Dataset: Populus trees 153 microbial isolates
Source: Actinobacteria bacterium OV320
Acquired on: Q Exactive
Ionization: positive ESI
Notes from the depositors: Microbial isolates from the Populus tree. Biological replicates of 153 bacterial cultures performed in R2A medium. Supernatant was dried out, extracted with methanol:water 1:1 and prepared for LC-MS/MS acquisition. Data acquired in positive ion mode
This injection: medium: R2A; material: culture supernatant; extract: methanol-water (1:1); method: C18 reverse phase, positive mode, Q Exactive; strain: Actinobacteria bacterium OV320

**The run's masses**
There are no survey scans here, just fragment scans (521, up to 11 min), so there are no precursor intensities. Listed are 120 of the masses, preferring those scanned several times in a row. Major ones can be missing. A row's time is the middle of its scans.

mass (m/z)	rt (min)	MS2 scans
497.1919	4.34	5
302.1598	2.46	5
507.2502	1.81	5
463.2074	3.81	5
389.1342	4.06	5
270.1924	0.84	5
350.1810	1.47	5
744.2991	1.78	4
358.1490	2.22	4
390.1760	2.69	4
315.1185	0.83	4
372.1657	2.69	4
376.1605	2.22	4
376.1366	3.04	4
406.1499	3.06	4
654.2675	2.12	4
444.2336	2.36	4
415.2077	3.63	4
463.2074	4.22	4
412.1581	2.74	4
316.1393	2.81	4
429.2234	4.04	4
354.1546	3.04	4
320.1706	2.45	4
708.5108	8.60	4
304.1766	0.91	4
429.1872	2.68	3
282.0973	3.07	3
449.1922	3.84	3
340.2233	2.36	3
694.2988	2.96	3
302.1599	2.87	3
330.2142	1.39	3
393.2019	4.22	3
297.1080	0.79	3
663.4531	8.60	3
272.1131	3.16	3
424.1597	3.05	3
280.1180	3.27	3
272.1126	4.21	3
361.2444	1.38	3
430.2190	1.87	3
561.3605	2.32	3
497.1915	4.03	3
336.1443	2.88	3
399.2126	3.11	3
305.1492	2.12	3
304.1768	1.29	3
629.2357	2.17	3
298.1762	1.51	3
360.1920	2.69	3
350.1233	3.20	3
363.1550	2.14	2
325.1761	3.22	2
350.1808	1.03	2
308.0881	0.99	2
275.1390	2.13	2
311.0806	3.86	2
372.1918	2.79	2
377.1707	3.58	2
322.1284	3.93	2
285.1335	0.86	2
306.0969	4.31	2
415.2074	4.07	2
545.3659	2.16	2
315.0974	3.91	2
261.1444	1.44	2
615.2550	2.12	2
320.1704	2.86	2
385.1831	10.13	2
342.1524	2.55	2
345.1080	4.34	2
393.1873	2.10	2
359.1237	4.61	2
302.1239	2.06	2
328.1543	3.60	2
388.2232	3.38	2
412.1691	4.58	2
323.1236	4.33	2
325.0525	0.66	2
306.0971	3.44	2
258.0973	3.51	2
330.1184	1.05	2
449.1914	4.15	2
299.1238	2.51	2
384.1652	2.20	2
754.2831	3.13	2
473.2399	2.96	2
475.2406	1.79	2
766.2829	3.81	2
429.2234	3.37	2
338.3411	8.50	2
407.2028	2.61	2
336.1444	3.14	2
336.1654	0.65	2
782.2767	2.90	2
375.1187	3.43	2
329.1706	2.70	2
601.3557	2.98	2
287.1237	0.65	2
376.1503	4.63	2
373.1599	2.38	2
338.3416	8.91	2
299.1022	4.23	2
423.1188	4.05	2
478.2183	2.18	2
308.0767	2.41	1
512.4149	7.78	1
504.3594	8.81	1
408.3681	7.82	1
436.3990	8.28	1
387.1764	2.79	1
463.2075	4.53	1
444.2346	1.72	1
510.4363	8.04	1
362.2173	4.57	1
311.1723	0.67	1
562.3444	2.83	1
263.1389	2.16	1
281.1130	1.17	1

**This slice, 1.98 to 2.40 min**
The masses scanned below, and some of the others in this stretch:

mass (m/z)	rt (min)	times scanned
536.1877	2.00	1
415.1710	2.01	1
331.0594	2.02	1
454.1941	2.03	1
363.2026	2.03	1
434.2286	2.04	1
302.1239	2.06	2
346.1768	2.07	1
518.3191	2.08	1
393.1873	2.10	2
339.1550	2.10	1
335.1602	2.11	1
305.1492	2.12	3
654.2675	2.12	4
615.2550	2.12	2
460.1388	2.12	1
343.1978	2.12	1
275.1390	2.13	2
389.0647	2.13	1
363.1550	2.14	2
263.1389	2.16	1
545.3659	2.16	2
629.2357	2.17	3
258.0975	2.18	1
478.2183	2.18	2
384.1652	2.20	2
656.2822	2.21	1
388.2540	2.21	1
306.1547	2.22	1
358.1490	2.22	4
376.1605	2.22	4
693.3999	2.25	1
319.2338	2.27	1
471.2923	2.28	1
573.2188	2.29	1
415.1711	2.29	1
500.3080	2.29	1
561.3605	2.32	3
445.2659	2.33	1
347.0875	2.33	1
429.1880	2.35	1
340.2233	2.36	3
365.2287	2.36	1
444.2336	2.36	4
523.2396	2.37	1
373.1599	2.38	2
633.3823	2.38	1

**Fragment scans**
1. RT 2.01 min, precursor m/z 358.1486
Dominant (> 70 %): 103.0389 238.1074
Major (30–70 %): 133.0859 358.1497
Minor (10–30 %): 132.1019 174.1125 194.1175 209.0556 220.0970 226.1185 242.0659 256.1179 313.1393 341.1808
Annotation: Best ion formula, uncertain: C16H24NO8+.
Assigned peaks: 358.1497: C16H24NO8+ precursor | 256.1179: C12H18NO5+ | 242.0659: C10H12NO6+ | 238.1074: C12H16NO4+ | 220.0970: C12H14NO3+ | 194.1175: C11H16NO2+ | 174.1125: C8H16NO3+ | 133.0859: C6H13O3+ | 132.1019: C6H14NO2+ | 103.0389: C4H7O3+

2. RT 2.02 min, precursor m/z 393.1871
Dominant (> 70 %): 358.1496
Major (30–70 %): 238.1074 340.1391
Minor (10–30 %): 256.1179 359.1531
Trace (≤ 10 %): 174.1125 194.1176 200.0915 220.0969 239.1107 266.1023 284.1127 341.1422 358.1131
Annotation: Best ion formula, uncertain: C16H29N2O9+. Another ion of the same compound would help confirm this.
Assigned peaks: 358.1496: C16H24NO8+ (loss of H2O + NH3) | 340.1391: C16H22NO7+ (loss of 2 H2O + NH3) | 284.1127: C13H18NO6+ | 266.1023: C13H16NO5+ | 256.1179: C12H18NO5+ | 174.1125: C8H16NO3+

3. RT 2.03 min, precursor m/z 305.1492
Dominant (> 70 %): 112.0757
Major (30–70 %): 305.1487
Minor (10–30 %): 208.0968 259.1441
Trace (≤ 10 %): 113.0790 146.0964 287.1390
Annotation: Ion C16H21N2O4+, likely [M+H]+ of C16H20N2O4; structure open.
Structure candidates for C16H20N2O4 [M+H]+, most likely first: CC(=O)N1CCCC1C(=O)NC(Cc1ccccc1)C(=O)O 0.23 | CC(=O)NC(Cc1ccccc1)C(=O)N1CCCC1C(=O)O 0.04 | none of these 0.73
Assigned peaks: 305.1487: C16H21N2O4+ precursor | 287.1390: C16H19N2O3+ (loss of H2O) | 259.1441: C15H19N2O2+ (loss of CH2O2) | 208.0968: C11H14NO3+ (loss of C5H7NO) | 112.0757: C6H10NO+

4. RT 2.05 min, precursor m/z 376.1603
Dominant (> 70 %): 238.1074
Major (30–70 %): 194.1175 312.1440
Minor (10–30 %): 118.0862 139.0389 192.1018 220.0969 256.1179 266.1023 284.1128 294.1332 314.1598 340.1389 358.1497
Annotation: The ion is C16H26NO9+.
Assigned peaks: 358.1497: C16H24NO8+ (loss of H2O) | 340.1389: C16H22NO7+ (loss of 2 H2O) | 314.1598: C15H24NO6+ (loss of CH2O3) | 312.1440: C15H22NO6+ (loss of CH2O2 + H2O) | 294.1332: C15H20NO5+ | 284.1128: C13H18NO6+ (loss of C3H8O3) | 266.1023: C13H16NO5+ | 256.1179: C12H18NO5+ | 238.1074: C12H16NO4+ | 194.1175: C11H16NO2+ | 192.1018: C11H14NO2+ | 139.0389: C7H7O3+ | 118.0862: C5H12NO2+

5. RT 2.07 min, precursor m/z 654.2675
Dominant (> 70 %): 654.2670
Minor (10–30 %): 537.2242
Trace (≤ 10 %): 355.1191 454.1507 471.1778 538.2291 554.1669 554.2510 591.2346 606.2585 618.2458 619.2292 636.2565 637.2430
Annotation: Losses from the precursor: H2O to 636.2565, H2O + NH3 to 619.2292, 2 H2O to 618.2458. No confident formula. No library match.

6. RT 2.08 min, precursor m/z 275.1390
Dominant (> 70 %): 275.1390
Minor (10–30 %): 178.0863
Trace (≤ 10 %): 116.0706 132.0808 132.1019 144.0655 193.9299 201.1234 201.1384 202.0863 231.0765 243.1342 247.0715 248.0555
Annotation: Ion C15H19N2O3+, likely [M+H]+ of C15H18N2O3; structure open.
Assigned peaks: 275.1390: C15H19N2O3+ precursor | 231.0765: C12H11N2O3+ (loss of C3H8) | 202.0863: C12H12NO2+ (loss of C3H7NO) | 201.1384: C13H17N2+ (loss of C2H2O3) | 178.0863: C10H12NO2+ (loss of C5H7NO) | 144.0655: C6H10NO3+ | 132.1019: C6H14NO2+ | 132.0808: C9H10N+ | 116.0706: C5H10NO2+

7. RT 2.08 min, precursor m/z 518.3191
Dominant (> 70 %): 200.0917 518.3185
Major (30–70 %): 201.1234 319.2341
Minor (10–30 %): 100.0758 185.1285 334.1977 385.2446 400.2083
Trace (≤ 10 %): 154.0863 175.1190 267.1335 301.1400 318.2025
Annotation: Ion C23H44N5O8+, likely [M+H]+ of C23H43N5O8; structure open.
Structure candidates for C23H43N5O8 [M+H]+, most likely first: NCCCCCN(O)C(=O)CCC(=O)NCCCCCN(O)C(=O)CCC(=O)NCCCCC(=O)O (in silico) 0.09 | CC(C)C(NC(=O)CCC(=O)N(O)CCCCCNC(=O)CCC(=O)N(O)CCCCCN)C(=O)O (in silico) 0.08 | none of these 0.83
Assigned peaks: 518.3185: C23H44N5O8+ precursor | 400.2083: C18H30N3O7+ | 385.2446: C18H33N4O5+ | 334.1977: C14H28N3O6+ | 319.2341: C14H31N4O4+ | 318.2025: C14H28N3O5+ | 301.1400: C13H21N2O6+ | 267.1335: C13H19N2O4+ | 201.1234: C9H17N2O3+ | 200.0917: C9H14NO4+ | 185.1285: C9H17N2O2+ | 175.1190: C6H15N4O2+ | 154.0863: C8H12NO2+ | 100.0758: C5H10NO+

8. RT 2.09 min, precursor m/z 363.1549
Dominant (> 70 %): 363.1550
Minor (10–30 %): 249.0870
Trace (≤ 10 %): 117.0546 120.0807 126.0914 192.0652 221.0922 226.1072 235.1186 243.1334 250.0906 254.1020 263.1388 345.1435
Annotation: Best ion formula, uncertain: C18H23N2O6+.
Assigned peaks: 363.1550: C18H23N2O6+ precursor | 345.1435: C18H21N2O5+ (loss of H2O) | 249.0870: C12H13N2O4+ | 226.1072: C11H16NO4+ | 221.0922: C11H13N2O3+ | 192.0652: C10H10NO3+ | 126.0914: C7H12NO+ | 120.0807: C8H10N+

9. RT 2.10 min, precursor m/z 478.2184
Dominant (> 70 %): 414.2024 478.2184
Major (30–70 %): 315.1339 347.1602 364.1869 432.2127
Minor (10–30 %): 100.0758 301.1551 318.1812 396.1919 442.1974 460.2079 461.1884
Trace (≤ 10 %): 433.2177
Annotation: Ion C23H32N3O8+, likely [M+H]+ of C23H31N3O8; structure open.
Structure candidates for C23H31N3O8 [M+H]+, most likely first: O=C(O)CCCC(=O)NCCCCC(NC1CCc2ccccc2N(CC(=O)O)C1=O)C(=O)O (in silico) 0.13 | none of these 0.87
Assigned peaks: 478.2184: C23H32N3O8+ precursor | 460.2079: C23H30N3O7+ (loss of H2O) | 442.1974: C23H28N3O6+ (loss of 2 H2O) | 432.2127: C22H30N3O6+ (loss of CH2O2) | 414.2024: C22H28N3O5+ (loss of CH2O2 + H2O) | 396.1919: C22H26N3O4+ | 364.1869: C18H26N3O5+ | 347.1602: C18H23N2O5+ | 318.1812: C17H24N3O3+ | 315.1339: C17H19N2O4+ | 301.1551: C17H21N2O3+ | 100.0758: C5H10NO+

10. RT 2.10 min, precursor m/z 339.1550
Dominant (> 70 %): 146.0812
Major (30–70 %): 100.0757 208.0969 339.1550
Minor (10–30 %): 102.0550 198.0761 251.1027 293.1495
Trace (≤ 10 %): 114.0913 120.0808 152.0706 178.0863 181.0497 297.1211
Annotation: Ion C16H23N2O6+, likely [M+H]+ of C16H22N2O6; structure open. Likely class: Carboxylic acids and derivatives.
Assigned peaks: 339.1550: C16H23N2O6+ precursor | 293.1495: C15H21N2O4+ (loss of CH2O2) | 251.1027: C12H15N2O4+ (loss of C4H8O2) | 208.0969: C11H14NO3+ | 198.0761: C9H12NO4+ | 181.0497: C9H9O4+ | 178.0863: C10H12NO2+ | 152.0706: C8H10NO2+ | 146.0812: C6H12NO3+ | 120.0808: C8H10N+ | 114.0913: C6H12NO+ | 102.0550: C4H8NO2+ | 100.0757: C5H10NO+

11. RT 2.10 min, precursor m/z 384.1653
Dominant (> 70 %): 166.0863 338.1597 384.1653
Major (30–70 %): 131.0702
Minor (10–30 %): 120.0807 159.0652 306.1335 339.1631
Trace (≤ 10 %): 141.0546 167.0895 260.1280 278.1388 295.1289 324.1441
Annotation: Ion C18H26NO8+, likely [M+H]+ of C18H25NO8; structure open. Likely class: Carboxylic acids and derivatives.
Assigned peaks: 384.1653: C18H26NO8+ precursor | 338.1597: C17H24NO6+ (loss of CH2O2) | 324.1441: C16H22NO6+ (loss of C2H4O2) | 306.1335: C16H20NO5+ (loss of C2H6O3) | 278.1388: C15H20NO4+ | 166.0863: C9H12NO2+ | 159.0652: C7H11O4+ | 131.0702: C6H11O3+ | 120.0807: C8H10N+

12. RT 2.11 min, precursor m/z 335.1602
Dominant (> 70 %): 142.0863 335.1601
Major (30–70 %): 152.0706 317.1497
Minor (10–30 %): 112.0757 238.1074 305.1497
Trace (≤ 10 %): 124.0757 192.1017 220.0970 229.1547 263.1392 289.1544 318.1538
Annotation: Ion C17H23N2O5+, likely [M+H]+ of C17H22N2O5; structure open. Likely class: Carboxylic acids and derivatives.
Assigned peaks: 335.1601: C17H23N2O5+ precursor | 317.1497: C17H21N2O4+ (loss of H2O) | 305.1497: C16H21N2O4+ (loss of CH2O) | 263.1392: C14H19N2O3+ (loss of C3H4O2) | 238.1074: C12H16NO4+ (loss of C5H7NO) | 192.1017: C11H14NO2+ | 152.0706: C8H10NO2+ | 142.0863: C7H12NO2+ | 112.0757: C6H10NO+

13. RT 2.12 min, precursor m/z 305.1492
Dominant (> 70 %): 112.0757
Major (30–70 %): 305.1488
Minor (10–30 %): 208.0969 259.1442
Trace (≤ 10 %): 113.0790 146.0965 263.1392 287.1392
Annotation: Ion C16H21N2O4+, likely [M+H]+ of C16H20N2O4; structure open. Likely class: Carboxylic acids and derivatives.
Structure candidates for C16H20N2O4 [M+H]+, most likely first: CC(=O)N1CCCC1C(=O)NC(Cc1ccccc1)C(=O)O 0.23 | CC(=O)NC(Cc1ccccc1)C(=O)N1CCCC1C(=O)O 0.04 | none of these 0.73
Assigned peaks: 305.1488: C16H21N2O4+ precursor | 259.1442: C15H19N2O2+ (loss of CH2O2) | 208.0969: C11H14NO3+ (loss of C5H7NO) | 112.0757: C6H10NO+

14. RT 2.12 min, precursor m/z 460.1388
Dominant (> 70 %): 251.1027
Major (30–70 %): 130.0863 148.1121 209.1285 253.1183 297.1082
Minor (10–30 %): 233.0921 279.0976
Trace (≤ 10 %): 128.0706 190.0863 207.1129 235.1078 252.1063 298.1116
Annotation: Tentative formulas, best first: C18H26N3O9S+ 0.84. If right, neutral C18H25N3O9S, [M+H]+. Under C18H26N3O9S+: assigned product ions: 297.1082 C13H17N2O6+, 279.0976 C13H15N2O5+, 253.1183 C12H17N2O4+, 251.1027 C12H15N2O4+, 235.1078 C12H15N2O3+, 233.0921 C12H13N2O3+, 209.1285 C11H17N2O2+, 207.1129 C11H15N2O2+, 190.0863 C11H12NO2+, 148.1121 C10H14N+, 130.0863 C6H12NO2+, 128.0706 C6H10NO2+. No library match.

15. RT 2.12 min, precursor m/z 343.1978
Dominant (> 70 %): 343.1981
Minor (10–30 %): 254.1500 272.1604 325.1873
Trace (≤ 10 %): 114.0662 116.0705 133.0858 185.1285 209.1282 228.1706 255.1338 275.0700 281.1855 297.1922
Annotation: Best ion formula, uncertain: C15H27N4O5+.
Assigned peaks: 343.1981: C15H27N4O5+ precursor | 325.1873: C15H25N4O4+ (loss of H2O) | 297.1922: C14H25N4O3+ (loss of CH2O2) | 272.1604: C12H22N3O4+ (loss of C3H5NO) | 255.1338: C12H19N2O4+ (loss of C3H8N2O) | 254.1500: C12H20N3O3+ (loss of C3H7NO2) | 228.1706: C11H22N3O2+ | 209.1282: C11H17N2O2+ | 185.1285: C9H17N2O2+ | 133.0858: C6H13O3+ | 116.0705: C5H10NO2+ | 114.0662: C4H8N3O+

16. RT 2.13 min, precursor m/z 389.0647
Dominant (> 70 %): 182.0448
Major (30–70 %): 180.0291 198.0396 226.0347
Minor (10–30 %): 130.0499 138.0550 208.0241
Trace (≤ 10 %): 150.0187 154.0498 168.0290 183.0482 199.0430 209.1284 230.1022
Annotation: Tentative formulas, best first: C14H17N2O9S+ 0.84. If right, neutral C14H16N2O9S, [M+H]+. Under C14H17N2O9S+: assigned ions: 226.0347 C9H8NO6+, 209.1284 C11H17N2O2+, 208.0241 C9H6NO5+, 198.0396 C8H8NO5+, 182.0448 C8H8NO4+, 180.0291 C8H6NO4+, 138.0550 C7H8NO2+, 130.0499 C5H8NO3+. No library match.

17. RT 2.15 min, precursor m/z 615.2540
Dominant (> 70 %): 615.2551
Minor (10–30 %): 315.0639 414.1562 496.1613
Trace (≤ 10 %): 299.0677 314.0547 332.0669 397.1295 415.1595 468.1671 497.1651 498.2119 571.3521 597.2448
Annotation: Losses from the precursor: H2O to 597.2448. Tentative formulas, best first: C32H40FN2O7S+ 0.49. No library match.

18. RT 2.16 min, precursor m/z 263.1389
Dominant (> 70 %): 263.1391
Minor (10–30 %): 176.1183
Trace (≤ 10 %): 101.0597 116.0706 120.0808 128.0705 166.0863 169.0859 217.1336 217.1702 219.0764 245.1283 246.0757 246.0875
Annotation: Best ion formula, uncertain: C14H19N2O3+.
Assigned peaks: 263.1391: C14H19N2O3+ precursor | 245.1283: C14H17N2O2+ (loss of H2O) | 219.0764: C11H11N2O3+ (loss of C3H8) | 217.1336: C13H17N2O+ (loss of CH2O2) | 169.0859: C9H13O3+ (loss of C5H6N2) | 166.0863: C9H12NO2+ (loss of C5H7NO) | 128.0705: C6H10NO2+ | 120.0808: C8H10N+ | 116.0706: C5H10NO2+ | 101.0597: C5H9O2+

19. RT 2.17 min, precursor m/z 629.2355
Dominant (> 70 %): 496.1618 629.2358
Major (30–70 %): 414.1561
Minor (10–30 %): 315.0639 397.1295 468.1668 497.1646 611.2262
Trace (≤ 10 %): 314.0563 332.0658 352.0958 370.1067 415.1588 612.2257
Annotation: Losses from the precursor: H2O to 611.2262. No confident formula. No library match.

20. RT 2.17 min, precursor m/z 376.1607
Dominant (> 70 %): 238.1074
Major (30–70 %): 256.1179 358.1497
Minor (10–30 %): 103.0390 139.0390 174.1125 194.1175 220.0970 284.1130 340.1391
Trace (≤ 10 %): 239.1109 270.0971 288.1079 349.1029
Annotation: The ion is C16H26NO9+. Likely class: Carboxylic acids and derivatives.
Assigned peaks: 358.1497: C16H24NO8+ (loss of H2O) | 340.1391: C16H22NO7+ (loss of 2 H2O) | 288.1079: C12H18NO7+ (loss of C4H8O2) | 284.1130: C13H18NO6+ (loss of C3H8O3) | 270.0971: C12H16NO6+ | 256.1179: C12H18NO5+ | 238.1074: C12H16NO4+ | 194.1175: C11H16NO2+ | 174.1125: C8H16NO3+ | 139.0390: C7H7O3+ | 103.0390: C4H7O3+

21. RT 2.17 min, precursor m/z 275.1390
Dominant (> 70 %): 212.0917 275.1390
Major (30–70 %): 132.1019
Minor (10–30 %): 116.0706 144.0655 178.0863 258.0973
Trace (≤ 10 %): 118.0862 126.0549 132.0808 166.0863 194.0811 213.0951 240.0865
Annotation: Best ion formula, uncertain: C15H19N2O3+.
Assigned peaks: 275.1390: C15H19N2O3+ precursor | 194.0811: C10H12NO3+ (loss of C5H7N) | 178.0863: C10H12NO2+ (loss of C5H7NO) | 166.0863: C9H12NO2+ | 144.0655: C6H10NO3+ | 132.1019: C6H14NO2+ | 132.0808: C9H10N+ | 126.0549: C6H8NO2+ | 118.0862: C5H12NO2+ | 116.0706: C5H10NO2+

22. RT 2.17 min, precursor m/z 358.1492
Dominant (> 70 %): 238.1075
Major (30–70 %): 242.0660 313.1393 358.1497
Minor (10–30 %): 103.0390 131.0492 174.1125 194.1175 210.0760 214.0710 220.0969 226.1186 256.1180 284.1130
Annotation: The ion is C16H24NO8+.
Assigned peaks: 358.1497: C16H24NO8+ precursor | 284.1130: C13H18NO6+ (loss of C3H6O2) | 256.1180: C12H18NO5+ | 242.0660: C10H12NO6+ | 238.1075: C12H16NO4+ | 220.0969: C12H14NO3+ | 214.0710: C9H12NO5+ | 210.0760: C10H12NO4+ | 194.1175: C11H16NO2+ | 174.1125: C8H16NO3+ | 131.0492: C9H7O+ | 103.0390: C4H7O3+

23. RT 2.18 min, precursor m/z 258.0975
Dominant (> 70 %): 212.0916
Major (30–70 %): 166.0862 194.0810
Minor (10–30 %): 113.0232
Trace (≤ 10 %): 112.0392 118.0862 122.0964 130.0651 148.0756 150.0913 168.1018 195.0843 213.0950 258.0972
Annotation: The ion is C11H16NO6+.
Assigned peaks: 258.0972: C11H16NO6+ precursor | 212.0916: C10H14NO4+ (loss of CH2O2) | 194.0810: C10H12NO3+ (loss of CH2O2 + H2O) | 168.1018: C9H14NO2+ (loss of C2H2O4) | 166.0862: C9H12NO2+ (loss of C2H4O4) | 130.0651: C9H8N+ | 118.0862: C5H12NO2+ | 113.0232: C5H5O3+

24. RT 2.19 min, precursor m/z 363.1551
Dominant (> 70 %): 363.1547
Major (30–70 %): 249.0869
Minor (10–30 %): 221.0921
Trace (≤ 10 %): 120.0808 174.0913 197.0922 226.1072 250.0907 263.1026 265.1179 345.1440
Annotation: Best ion formula, uncertain: C18H23N2O6+.
Assigned peaks: 363.1547: C18H23N2O6+ precursor | 249.0869: C12H13N2O4+ | 221.0921: C11H13N2O3+ | 174.0913: C11H12NO+

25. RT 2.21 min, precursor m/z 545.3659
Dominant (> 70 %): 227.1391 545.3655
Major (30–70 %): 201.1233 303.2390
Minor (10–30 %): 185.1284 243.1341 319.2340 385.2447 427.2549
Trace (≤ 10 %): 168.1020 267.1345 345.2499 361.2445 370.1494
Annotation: Ion C25H49N6O7+, likely [M+H]+ of C25H48N6O7; structure open.
Structure candidates for C25H48N6O7 [M+H]+, most likely first: CC(=O)N(O)CCCCCNC(=O)CCC(=O)N(O)CCCCCNC(=O)CCC(=O)NCCCCCN 0.15 | CC(=O)NCCCCCNC(=O)CCC(=O)N(O)CCCCCNC(=O)CCC(=O)N(O)CCCCCN 0.08 | CC(=O)N(O)CCCCCNC(=O)CCC(=O)NCCCCCNC(=O)CCC(=O)N(O)CCCCCN 0.05 | none of these 0.72
Assigned peaks: 545.3655: C25H49N6O7+ precursor | 427.2549: C20H35N4O6+ | 385.2447: C18H33N4O5+ | 361.2445: C16H33N4O5+ | 345.2499: C16H33N4O4+ | 319.2340: C14H31N4O4+ | 303.2390: C14H31N4O3+ | 243.1341: C11H19N2O4+ | 227.1391: C11H19N2O3+ | 201.1233: C9H17N2O3+ | 185.1284: C9H17N2O2+ | 168.1020: C9H14NO2+

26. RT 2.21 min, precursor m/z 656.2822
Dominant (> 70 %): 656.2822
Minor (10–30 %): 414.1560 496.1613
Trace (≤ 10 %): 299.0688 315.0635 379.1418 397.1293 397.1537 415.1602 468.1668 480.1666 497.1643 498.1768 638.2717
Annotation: Losses from the precursor: H2O to 638.2717. No confident formula. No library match.

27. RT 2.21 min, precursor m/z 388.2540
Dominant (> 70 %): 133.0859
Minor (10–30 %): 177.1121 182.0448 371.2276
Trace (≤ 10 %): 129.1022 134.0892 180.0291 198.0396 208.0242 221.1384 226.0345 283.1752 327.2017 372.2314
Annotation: [M+NH4]+ of C16H34O9, probably Octaethylene glycol, OCCOCCOCCOCCOCCOCCOCCOCCO. Likely class: Organooxygen compounds.
Structure candidates for C16H34O9 [M+NH4]+, most likely first: Octaethylene glycol, OCCOCCOCCOCCOCCOCCOCCOCCO 0.89 | none of these 0.11
Assigned peaks: 371.2276: C16H35O9+ (loss of NH3) | 327.2017: C14H31O8+ from *OCCOCCOCCOCCOCCOCCOCCO | 177.1121: C8H17O4+ from *CCOCCOCCOCCO | 133.0859: C6H13O3+ from *CCOCCOCCO

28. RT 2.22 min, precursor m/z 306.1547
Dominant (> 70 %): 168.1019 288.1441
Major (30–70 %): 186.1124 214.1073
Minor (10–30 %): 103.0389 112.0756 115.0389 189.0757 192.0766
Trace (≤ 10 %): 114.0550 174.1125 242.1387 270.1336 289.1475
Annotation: Ion C13H24NO7+, likely [M+H]+ of C13H23NO7; structure open.
Assigned peaks: 288.1441: C13H22NO6+ (loss of H2O) | 270.1336: C13H20NO5+ (loss of 2 H2O) | 242.1387: C12H20NO4+ (loss of CH2O2 + H2O) | 214.1073: C10H16NO4+ (loss of C3H8O3) | 189.0757: C8H13O5+ | 186.1124: C9H16NO3+ | 174.1125: C8H16NO3+ | 168.1019: C9H14NO2+ | 115.0389: C5H7O3+ | 114.0550: C5H8NO2+ | 112.0756: C6H10NO+ | 103.0389: C4H7O3+

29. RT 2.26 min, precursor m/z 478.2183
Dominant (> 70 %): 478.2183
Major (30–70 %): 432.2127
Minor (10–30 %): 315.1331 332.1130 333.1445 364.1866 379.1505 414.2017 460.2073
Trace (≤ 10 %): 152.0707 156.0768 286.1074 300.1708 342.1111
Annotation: Ion C23H32N3O8+, likely [M+H]+ of C23H31N3O8; structure open.
Assigned peaks: 478.2183: C23H32N3O8+ precursor | 460.2073: C23H30N3O7+ (loss of H2O) | 432.2127: C22H30N3O6+ (loss of CH2O2) | 414.2017: C22H28N3O5+ (loss of CH2O2 + H2O) | 379.1505: C18H23N2O7+ (loss of C5H9NO) | 364.1866: C18H26N3O5+ | 342.1111: C19H18O6+• | 333.1445: C17H21N2O5+ | 332.1130: C17H18NO6+ | 315.1331: C17H19N2O4+ | 300.1708: C17H22N3O2+ | 286.1074: C16H16NO4+ | 156.0768: C6H10N3O2+ | 152.0707: C8H10NO2+

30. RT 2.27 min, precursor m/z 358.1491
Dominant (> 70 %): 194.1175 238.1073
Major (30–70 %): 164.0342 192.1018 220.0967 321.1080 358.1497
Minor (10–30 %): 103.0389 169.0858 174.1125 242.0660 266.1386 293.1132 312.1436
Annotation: The ion is C16H24NO8+.
Assigned peaks: 358.1497: C16H24NO8+ precursor | 312.1436: C15H22NO6+ (loss of CH2O2) | 266.1386: C14H20NO4+ (loss of C2H4O4) | 242.0660: C10H12NO6+ | 238.1073: C12H16NO4+ | 220.0967: C12H14NO3+ | 194.1175: C11H16NO2+ | 192.1018: C11H14NO2+ | 174.1125: C8H16NO3+ | 169.0858: C9H13O3+ | 164.0342: C8H6NO3+ | 103.0389: C4H7O3+

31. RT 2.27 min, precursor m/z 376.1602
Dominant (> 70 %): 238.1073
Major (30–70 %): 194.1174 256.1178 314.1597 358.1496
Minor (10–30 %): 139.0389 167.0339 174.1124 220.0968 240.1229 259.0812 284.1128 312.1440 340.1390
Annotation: The ion is C16H26NO9+.
Assigned peaks: 358.1496: C16H24NO8+ (loss of H2O) | 340.1390: C16H22NO7+ (loss of 2 H2O) | 314.1597: C15H24NO6+ (loss of CH2O3) | 312.1440: C15H22NO6+ (loss of CH2O2 + H2O) | 284.1128: C13H18NO6+ (loss of C3H8O3) | 259.0812: C11H15O7+ | 256.1178: C12H18NO5+ | 240.1229: C12H18NO4+ | 238.1073: C12H16NO4+ | 194.1174: C11H16NO2+ | 174.1124: C8H16NO3+ | 167.0339: C8H7O4+ | 139.0389: C7H7O3+

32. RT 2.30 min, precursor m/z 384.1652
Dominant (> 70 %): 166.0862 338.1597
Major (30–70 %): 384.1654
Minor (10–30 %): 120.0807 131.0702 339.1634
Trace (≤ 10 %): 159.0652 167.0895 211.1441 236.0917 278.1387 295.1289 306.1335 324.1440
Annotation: The ion is C18H26NO8+.
Assigned peaks: 384.1654: C18H26NO8+ precursor | 338.1597: C17H24NO6+ (loss of CH2O2) | 306.1335: C16H20NO5+ (loss of C2H6O3) | 278.1387: C15H20NO4+ | 166.0862: C9H12NO2+ | 159.0652: C7H11O4+ | 131.0702: C6H11O3+ | 120.0807: C8H10N+

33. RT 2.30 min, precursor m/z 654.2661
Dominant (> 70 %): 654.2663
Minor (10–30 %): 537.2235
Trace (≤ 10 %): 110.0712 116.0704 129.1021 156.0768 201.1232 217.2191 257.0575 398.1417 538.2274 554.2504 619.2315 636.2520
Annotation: Best formula C35H33F2N7O4 as [M+H]+; not identified further.
Assigned peaks: 654.2663: C35H34F2N7O4+ precursor | 636.2520: C35H32F2N7O3+ (loss of H2O) | 554.2504: C30H32N7O4+ | 537.2235: C30H29N6O4+ | 201.1232: C9H17N2O3+ | 156.0768: C6H10N3O2+ | 129.1021: C6H13N2O+ | 116.0704: C5H10NO2+ | 110.0712: C5H8N3+

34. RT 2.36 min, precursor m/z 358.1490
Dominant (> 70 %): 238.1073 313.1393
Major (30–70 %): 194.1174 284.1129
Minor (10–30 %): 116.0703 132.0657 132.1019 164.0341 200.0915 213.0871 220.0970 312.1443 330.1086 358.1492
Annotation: The ion is C16H24NO8+.
Assigned peaks: 358.1492: C16H24NO8+ precursor | 312.1443: C15H22NO6+ (loss of CH2O2) | 284.1129: C13H18NO6+ (loss of C3H6O2) | 238.1073: C12H16NO4+ | 220.0970: C12H14NO3+ | 200.0915: C9H14NO4+ | 194.1174: C11H16NO2+ | 164.0341: C8H6NO3+ | 132.1019: C6H14NO2+ | 132.0657: C5H10NO3+ | 116.0703: C5H10NO2+

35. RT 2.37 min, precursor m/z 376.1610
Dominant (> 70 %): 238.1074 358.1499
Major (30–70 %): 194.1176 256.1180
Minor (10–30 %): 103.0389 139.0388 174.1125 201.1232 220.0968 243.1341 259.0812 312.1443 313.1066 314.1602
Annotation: Ion C16H26NO9+, likely [M+H]+ of C16H25NO9; structure open.
Assigned peaks: 358.1499: C16H24NO8+ (loss of H2O) | 314.1602: C15H24NO6+ (loss of CH2O3) | 312.1443: C15H22NO6+ (loss of CH2O2 + H2O) | 259.0812: C11H15O7+ | 256.1180: C12H18NO5+ | 238.1074: C12H16NO4+ | 194.1176: C11H16NO2+ | 174.1125: C8H16NO3+ | 139.0388: C7H7O3+ | 103.0389: C4H7O3+

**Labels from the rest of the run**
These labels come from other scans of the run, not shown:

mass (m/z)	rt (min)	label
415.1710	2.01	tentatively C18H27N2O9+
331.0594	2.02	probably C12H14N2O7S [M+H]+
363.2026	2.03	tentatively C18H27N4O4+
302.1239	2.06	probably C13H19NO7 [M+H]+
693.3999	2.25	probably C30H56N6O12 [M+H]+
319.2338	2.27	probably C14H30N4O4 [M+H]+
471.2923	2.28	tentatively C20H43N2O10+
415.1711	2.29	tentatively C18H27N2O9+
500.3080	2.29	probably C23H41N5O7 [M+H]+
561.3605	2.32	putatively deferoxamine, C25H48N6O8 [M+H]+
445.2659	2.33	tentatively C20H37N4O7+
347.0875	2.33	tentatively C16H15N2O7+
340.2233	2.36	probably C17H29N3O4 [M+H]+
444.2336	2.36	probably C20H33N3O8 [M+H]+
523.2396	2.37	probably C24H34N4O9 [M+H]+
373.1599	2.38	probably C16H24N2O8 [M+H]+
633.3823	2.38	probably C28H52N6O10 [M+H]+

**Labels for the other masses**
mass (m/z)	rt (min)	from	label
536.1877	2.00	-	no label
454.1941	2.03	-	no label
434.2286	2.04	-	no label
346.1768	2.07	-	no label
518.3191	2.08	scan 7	probably C23H43N5O8 [M+H]+
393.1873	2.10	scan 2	tentatively C16H29N2O9+
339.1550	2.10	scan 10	probably C16H22N2O6 [M+H]+
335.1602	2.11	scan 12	probably C17H22N2O5 [M+H]+
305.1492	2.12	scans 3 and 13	probably C16H20N2O4 [M+H]+
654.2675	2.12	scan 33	probably C35H33F2N7O4 [M+H]+
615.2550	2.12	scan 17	no label
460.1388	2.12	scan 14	no label
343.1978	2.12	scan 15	tentatively C15H27N4O5+
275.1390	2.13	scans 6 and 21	probably C15H18N2O3 [M+H]+
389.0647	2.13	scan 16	no label
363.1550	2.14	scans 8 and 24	tentatively C18H23N2O6+
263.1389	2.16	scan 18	tentatively C14H19N2O3+
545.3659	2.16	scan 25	probably C25H48N6O7 [M+H]+
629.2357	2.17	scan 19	no label
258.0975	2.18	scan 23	C11H16NO6+
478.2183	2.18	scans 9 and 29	probably C23H31N3O8 [M+H]+
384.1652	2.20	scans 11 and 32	probably C18H25NO8 [M+H]+
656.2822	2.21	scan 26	no label
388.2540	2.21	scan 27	likely Octaethylene glycol, C16H34O9 [M+NH4]+, usually a lab contaminant
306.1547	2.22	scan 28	probably C13H23NO7 [M+H]+
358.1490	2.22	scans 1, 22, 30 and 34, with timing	probably [M+H-H2O]+ of the molecule that gives 376.1605 (C16H25NO9)
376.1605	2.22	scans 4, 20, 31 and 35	probably C16H25NO9 [M+H]+
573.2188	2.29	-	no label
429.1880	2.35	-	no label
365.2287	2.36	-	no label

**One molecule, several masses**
- At 2.22 min, 2 masses probably come from one molecule, C16H25NO9: 376.1605 [M+H]+ and 358.1490 [M+H-H2O]+.